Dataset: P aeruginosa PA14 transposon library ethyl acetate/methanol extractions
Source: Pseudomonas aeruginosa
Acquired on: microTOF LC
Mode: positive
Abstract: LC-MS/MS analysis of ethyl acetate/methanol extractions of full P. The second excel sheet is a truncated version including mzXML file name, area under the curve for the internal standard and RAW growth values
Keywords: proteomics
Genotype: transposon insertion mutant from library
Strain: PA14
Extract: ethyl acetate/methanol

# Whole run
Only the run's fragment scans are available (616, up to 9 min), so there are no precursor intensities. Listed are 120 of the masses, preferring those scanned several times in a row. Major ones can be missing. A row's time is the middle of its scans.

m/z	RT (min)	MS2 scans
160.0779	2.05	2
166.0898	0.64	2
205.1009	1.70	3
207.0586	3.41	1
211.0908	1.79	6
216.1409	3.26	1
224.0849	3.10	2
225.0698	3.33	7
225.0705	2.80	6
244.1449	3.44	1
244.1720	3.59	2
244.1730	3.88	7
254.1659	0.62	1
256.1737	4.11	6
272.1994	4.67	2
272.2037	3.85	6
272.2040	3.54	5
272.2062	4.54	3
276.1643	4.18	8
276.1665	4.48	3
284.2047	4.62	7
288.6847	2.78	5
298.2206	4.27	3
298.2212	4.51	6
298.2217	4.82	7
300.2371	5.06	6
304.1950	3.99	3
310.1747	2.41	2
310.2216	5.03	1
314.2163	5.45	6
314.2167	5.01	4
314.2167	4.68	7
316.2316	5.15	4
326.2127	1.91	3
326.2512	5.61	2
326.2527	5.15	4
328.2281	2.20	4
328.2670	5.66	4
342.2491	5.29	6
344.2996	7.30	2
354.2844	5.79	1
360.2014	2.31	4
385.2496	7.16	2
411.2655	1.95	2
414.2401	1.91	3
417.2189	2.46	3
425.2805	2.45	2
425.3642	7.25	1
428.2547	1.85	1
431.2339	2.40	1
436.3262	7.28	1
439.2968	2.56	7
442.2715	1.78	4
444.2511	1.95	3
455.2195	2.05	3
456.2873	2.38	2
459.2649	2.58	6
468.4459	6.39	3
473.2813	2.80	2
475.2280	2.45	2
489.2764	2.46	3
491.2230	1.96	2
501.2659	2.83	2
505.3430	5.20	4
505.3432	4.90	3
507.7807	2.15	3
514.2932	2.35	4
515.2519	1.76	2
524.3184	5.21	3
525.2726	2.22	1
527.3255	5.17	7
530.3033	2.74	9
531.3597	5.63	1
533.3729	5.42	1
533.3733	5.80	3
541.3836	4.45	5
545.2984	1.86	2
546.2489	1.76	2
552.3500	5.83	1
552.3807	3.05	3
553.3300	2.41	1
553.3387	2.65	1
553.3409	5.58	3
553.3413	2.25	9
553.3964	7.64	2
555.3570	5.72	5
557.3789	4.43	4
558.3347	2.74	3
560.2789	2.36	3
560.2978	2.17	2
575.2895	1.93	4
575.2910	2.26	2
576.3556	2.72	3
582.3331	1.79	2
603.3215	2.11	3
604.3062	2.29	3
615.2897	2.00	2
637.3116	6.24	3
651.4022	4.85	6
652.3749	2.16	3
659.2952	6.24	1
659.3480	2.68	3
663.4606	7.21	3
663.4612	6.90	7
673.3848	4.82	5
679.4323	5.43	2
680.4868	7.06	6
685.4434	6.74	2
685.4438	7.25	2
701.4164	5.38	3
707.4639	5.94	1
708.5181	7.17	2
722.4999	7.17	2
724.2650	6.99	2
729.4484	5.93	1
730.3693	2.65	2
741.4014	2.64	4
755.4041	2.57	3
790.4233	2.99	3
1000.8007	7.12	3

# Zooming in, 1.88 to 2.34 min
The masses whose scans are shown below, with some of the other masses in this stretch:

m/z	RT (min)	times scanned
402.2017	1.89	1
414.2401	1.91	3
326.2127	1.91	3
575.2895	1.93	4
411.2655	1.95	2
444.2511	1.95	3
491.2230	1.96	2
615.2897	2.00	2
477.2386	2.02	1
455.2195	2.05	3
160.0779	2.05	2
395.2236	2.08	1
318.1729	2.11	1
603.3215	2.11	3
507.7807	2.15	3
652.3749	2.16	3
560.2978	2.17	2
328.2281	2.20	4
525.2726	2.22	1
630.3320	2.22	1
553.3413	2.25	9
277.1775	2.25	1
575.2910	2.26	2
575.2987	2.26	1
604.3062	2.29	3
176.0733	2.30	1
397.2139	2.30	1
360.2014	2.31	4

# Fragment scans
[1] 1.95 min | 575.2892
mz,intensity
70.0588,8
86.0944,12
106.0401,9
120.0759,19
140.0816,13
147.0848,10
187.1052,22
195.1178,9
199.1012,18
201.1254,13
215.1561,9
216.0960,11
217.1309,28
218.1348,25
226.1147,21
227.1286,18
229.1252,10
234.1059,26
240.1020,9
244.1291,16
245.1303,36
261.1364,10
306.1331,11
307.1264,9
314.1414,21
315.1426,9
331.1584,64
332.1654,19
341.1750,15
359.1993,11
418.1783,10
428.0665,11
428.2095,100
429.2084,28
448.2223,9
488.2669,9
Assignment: Tentatively NC(=O)CCC(NC(=O)C1CCCN1C(=O)C1CCCN1C(=O)C(N)Cc1ccccc1)C(=O)NC(CO)C(=O)O or a related isomer (C27H38N6O8, [M+H]+). Likely class: Polypeptides. This scan alone may not settle the call.

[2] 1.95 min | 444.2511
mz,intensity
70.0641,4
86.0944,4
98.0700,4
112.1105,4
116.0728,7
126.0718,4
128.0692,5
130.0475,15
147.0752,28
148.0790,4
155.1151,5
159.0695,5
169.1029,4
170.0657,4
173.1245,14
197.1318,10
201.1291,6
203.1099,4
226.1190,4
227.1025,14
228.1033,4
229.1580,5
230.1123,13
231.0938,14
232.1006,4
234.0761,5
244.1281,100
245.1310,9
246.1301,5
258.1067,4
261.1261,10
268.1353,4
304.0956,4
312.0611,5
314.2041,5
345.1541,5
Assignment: Ion C19H34N5O7+, likely [M+H]+ of C19H33N5O7; structure open. This scan alone may not settle the call.
Possible structures for C19H33N5O7 [M+H]+ (probability): CC(C)C(NC(=O)C(N)C(C)O)C(=O)N1CCCC1C(=O)NC(CCC(N)=O)C(=O)O (in silico) 0.06; CCC(C)C(NC(=O)C(N)CO)C(=O)N1CCCC1C(=O)NC(CCC(N)=O)C(=O)O (in silico) 0.04; something else 0.90

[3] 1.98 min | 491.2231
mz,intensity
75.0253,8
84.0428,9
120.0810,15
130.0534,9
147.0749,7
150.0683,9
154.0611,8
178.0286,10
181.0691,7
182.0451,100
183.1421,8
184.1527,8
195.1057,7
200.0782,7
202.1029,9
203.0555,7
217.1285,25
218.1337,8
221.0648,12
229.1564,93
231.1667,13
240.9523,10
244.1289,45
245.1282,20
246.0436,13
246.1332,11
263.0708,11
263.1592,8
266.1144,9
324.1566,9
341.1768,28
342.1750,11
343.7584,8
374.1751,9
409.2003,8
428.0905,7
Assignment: Ion C20H35N4O8S+, likely [M+H]+ of C20H34N4O8S; structure open. This scan alone may not settle the call.

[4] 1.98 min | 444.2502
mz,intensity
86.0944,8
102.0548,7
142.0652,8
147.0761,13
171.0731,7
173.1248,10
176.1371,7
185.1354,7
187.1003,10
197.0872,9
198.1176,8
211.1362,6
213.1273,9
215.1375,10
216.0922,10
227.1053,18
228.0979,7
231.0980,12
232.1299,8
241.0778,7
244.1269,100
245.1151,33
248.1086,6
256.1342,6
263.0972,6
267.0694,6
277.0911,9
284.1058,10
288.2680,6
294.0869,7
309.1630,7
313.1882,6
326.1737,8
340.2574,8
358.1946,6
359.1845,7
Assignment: Ion C19H34N5O7+, likely [M+H]+ of C19H33N5O7; structure open. This scan alone may not settle the call.

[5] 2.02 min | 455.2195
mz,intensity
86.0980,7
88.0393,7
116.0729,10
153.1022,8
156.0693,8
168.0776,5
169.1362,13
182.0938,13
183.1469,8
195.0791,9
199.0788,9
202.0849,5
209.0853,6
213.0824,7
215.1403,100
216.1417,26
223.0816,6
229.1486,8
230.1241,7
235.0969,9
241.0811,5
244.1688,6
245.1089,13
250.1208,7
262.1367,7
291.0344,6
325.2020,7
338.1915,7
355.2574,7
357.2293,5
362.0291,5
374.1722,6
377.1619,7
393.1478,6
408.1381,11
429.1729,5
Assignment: Ion formula probably C20H31N4O8+. This scan alone may not settle the call.
Possible structures for C20H30N4O8 [M+H]+ (probability): CC(C)C(NC(=O)C1CCCN1C(=O)C(CCC(=O)O)NC(=O)C1CCC(=O)N1)C(=O)O (in silico) 0.14; something else 0.86

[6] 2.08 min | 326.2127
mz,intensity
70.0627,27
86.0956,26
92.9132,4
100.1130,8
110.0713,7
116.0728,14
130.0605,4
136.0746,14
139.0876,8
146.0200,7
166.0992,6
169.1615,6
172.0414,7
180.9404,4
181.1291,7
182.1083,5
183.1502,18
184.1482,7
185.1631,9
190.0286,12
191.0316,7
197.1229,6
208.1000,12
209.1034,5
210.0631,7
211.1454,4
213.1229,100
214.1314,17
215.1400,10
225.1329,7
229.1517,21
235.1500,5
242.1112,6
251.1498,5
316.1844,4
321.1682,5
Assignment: Peaks explained: 235.1500 C18H19+, 136.0746 C8H10NO+, 100.1130 C6H14N+, 86.0956 C5H12N+. Ion formula probably C21H28NO2+. Much of the strong signal is not assigned to this ion.

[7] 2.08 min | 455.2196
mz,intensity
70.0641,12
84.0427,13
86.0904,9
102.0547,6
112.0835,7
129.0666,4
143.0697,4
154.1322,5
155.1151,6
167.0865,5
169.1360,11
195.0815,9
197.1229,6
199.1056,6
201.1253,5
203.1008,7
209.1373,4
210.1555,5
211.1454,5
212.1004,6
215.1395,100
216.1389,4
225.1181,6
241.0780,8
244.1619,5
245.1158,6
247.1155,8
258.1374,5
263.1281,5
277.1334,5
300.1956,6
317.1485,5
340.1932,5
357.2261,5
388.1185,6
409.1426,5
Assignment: Ion formula probably C20H31N4O8+. This scan alone may not settle the call.
Possible structures for C20H30N4O8 [M+H]+ (probability): CC(C)C(NC(=O)C1CCCN1C(=O)C(CCC(=O)O)NC(=O)C1CCC(=O)N1)C(=O)O (in silico) 0.14; something else 0.86

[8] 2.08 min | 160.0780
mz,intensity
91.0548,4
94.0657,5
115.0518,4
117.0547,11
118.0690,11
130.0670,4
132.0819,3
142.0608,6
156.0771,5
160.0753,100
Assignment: Neutral losses: CO to 132.0819, CH2O to 130.0670. Ion formula probably C10H10NO+. This scan alone may not settle the call.

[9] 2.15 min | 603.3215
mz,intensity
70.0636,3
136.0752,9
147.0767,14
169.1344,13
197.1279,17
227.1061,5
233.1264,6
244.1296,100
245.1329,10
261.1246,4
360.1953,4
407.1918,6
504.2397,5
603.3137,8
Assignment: Assigned ions: 244.1296 C10H18N3O4+, 197.1279 C10H17N2O2+, 169.1344 C9H17N2O+, 147.0767 C5H11N2O3+. Likely CC(C)C(N)C(=O)N1CCCC1C(=O)NC(Cc1ccc(O)cc1)C(=O)N1CCCC1C(=O)NC(CCC(N)=O)C(=O)O or a close isomer (C29H42N6O8, [M+H]+). Likely class: Polypeptides.

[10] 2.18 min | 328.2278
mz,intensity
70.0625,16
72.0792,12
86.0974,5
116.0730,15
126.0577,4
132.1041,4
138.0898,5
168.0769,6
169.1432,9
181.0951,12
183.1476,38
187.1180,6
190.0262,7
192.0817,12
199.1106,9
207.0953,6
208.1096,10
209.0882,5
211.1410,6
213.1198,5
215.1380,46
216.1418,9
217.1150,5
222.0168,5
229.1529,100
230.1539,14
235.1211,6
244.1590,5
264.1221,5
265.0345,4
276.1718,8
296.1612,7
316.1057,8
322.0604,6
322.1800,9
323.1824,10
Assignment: Ion formula probably C16H30N3O4+. This scan alone may not settle the call.
Possible structures for C16H29N3O4 [M+H]+ (probability): Ile-Pro-Val, CCC(C)C(N)C(=O)N1CCCC1C(=O)NC(C(=O)O)C(C)C 0.11; CCC(C)C(NC(=O)C1CCCN1C(=O)C(N)C(C)C)C(=O)O 0.06; Diprotin B, CC(C)CC(NC(=O)C1CCCN1C(=O)C(N)C(C)C)C(=O)O 0.03; Leu-Pro-Val, CC(C)CC(N)C(=O)N1CCCC1C(=O)NC(C(=O)O)C(C)C 0.03; something else 0.77

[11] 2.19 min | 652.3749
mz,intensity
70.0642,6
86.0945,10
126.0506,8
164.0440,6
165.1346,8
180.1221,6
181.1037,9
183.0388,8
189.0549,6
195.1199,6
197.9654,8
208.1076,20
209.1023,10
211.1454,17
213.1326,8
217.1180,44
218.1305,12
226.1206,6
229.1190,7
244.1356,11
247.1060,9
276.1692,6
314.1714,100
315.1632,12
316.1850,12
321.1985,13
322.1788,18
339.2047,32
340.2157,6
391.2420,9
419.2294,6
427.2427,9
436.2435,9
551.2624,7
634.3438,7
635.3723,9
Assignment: Ion formula probably C30H50N7O9+. This scan alone may not settle the call.

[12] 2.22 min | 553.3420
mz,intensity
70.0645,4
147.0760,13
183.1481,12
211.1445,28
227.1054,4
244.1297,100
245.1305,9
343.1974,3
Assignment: Fragments: 244.1297 C10H18N3O4+, 211.1445 C11H19N2O2+. Tentatively CC(C)CC(N)C(=O)N1CCCC1C(=O)NC(C(=O)N1CCCC1C(=O)NC(CCC(N)=O)C(=O)O)C(C)C or a related isomer (C26H44N6O7, [M+H]+).

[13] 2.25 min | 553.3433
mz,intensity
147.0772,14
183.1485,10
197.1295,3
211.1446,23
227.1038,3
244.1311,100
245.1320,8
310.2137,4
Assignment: Assigned ions: 211.1446 C11H19N2O2+, 183.1485 C10H19N2O+, 147.0772 C5H11N2O3+. Tentatively CC(C)CC(N)C(=O)N1CCCC1C(=O)NC(C(=O)N1CCCC1C(=O)NC(CCC(N)=O)C(=O)O)C(C)C or a related isomer (C26H44N6O7, [M+H]+).

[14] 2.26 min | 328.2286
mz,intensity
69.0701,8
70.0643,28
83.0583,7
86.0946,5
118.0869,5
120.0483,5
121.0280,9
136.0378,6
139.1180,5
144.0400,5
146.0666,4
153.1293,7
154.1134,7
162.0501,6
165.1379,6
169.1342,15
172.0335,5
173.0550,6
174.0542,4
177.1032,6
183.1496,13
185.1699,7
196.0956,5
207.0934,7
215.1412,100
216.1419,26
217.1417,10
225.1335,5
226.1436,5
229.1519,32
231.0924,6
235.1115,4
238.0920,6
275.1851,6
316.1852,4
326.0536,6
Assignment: Ion formula probably C21H30NO2+. The call may need more than this one scan.
Possible structures for C21H29NO2 [M+H]+ (probability): 1-hydroxy-3-methyl-2-[(E)-undec-2-enyl]quinolin-4-one, CCCCCCCCC=CCc1c(C)c(=O)c2ccccc2n1O 0.06; CCCCCCC=CCCCCc1cc(O)c2ccccc2[n+]1[O-] (in silico) 0.06; something else 0.88

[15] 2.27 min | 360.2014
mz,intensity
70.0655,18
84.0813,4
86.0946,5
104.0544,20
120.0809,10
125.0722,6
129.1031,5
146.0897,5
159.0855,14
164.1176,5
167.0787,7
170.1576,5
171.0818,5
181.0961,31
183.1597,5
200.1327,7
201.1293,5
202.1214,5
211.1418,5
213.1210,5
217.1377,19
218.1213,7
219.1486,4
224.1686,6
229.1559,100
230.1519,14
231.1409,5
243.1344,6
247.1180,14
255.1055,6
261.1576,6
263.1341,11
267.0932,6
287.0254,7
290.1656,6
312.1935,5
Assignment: Ion formula probably C13H26N7O5+. The call may need more than this one scan.

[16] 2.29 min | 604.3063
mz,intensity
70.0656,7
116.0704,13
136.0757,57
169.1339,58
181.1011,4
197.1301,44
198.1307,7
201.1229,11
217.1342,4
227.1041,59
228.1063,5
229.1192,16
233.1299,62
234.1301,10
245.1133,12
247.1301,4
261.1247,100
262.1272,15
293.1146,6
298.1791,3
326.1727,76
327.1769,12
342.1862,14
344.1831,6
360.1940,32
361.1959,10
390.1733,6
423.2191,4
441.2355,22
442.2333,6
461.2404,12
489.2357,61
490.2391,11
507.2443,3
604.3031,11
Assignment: Fragment formulas: 489.2357 C24H33N4O7+, 229.1192 C10H17N2O4+, 169.1339 C9H17N2O+, 136.0757 C8H10NO+. Likely beta-casochemotide-1, CC(C)C(NC(=O)C1CCCN1C(=O)C(N)Cc1ccc(O)cc1)C(=O)NC(CCC(=O)O)C(=O)N1CCCC1C(=O)O or a close isomer (C29H41N5O9, [M+H]+). Likely class: Polypeptides.

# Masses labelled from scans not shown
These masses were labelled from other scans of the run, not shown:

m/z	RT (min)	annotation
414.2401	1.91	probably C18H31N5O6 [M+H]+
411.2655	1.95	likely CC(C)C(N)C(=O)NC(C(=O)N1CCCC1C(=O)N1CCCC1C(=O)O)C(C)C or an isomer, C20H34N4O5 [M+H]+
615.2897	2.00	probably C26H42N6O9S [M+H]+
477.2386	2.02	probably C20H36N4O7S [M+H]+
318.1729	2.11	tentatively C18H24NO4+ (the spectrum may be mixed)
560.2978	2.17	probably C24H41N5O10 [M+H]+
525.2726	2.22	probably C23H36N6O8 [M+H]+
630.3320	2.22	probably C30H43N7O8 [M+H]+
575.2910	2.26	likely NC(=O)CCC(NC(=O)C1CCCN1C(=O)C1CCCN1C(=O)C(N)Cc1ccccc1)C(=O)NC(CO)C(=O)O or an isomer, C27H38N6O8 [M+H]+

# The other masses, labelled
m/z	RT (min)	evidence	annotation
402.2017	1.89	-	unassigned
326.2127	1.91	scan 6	tentatively C21H28NO2+ (the spectrum may be mixed)
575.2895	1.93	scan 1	tentatively NC(=O)CCC(NC(=O)C1CCCN1C(=O)C1CCCN1C(=O)C(N)Cc1ccccc1)C(=O)NC(CO)C(=O)O or an isomer, C27H38N6O8 [M+H]+
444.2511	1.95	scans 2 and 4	probably C19H33N5O7 [M+H]+
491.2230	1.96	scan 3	probably C20H34N4O8S [M+H]+
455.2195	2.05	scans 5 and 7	tentatively C20H31N4O8+
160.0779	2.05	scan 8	tentatively C10H10NO+
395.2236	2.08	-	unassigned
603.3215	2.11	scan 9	likely CC(C)C(N)C(=O)N1CCCC1C(=O)NC(Cc1ccc(O)cc1)C(=O)N1CCCC1C(=O)NC(CCC(N)=O)C(=O)O or an isomer, C29H42N6O8 [M+H]+
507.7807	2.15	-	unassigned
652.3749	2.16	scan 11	tentatively C30H50N7O9+
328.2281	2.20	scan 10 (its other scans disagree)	tentatively C16H30N3O4+
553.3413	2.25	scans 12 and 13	tentatively CC(C)CC(N)C(=O)N1CCCC1C(=O)NC(C(=O)N1CCCC1C(=O)NC(CCC(N)=O)C(=O)O)C(C)C or an isomer, C26H44N6O7 [M+H]+
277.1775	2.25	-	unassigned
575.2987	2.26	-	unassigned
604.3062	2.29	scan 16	likely beta-casochemotide-1 or an isomer, C29H41N5O9 [M+H]+
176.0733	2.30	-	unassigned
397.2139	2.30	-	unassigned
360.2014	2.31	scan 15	tentatively C13H26N7O5+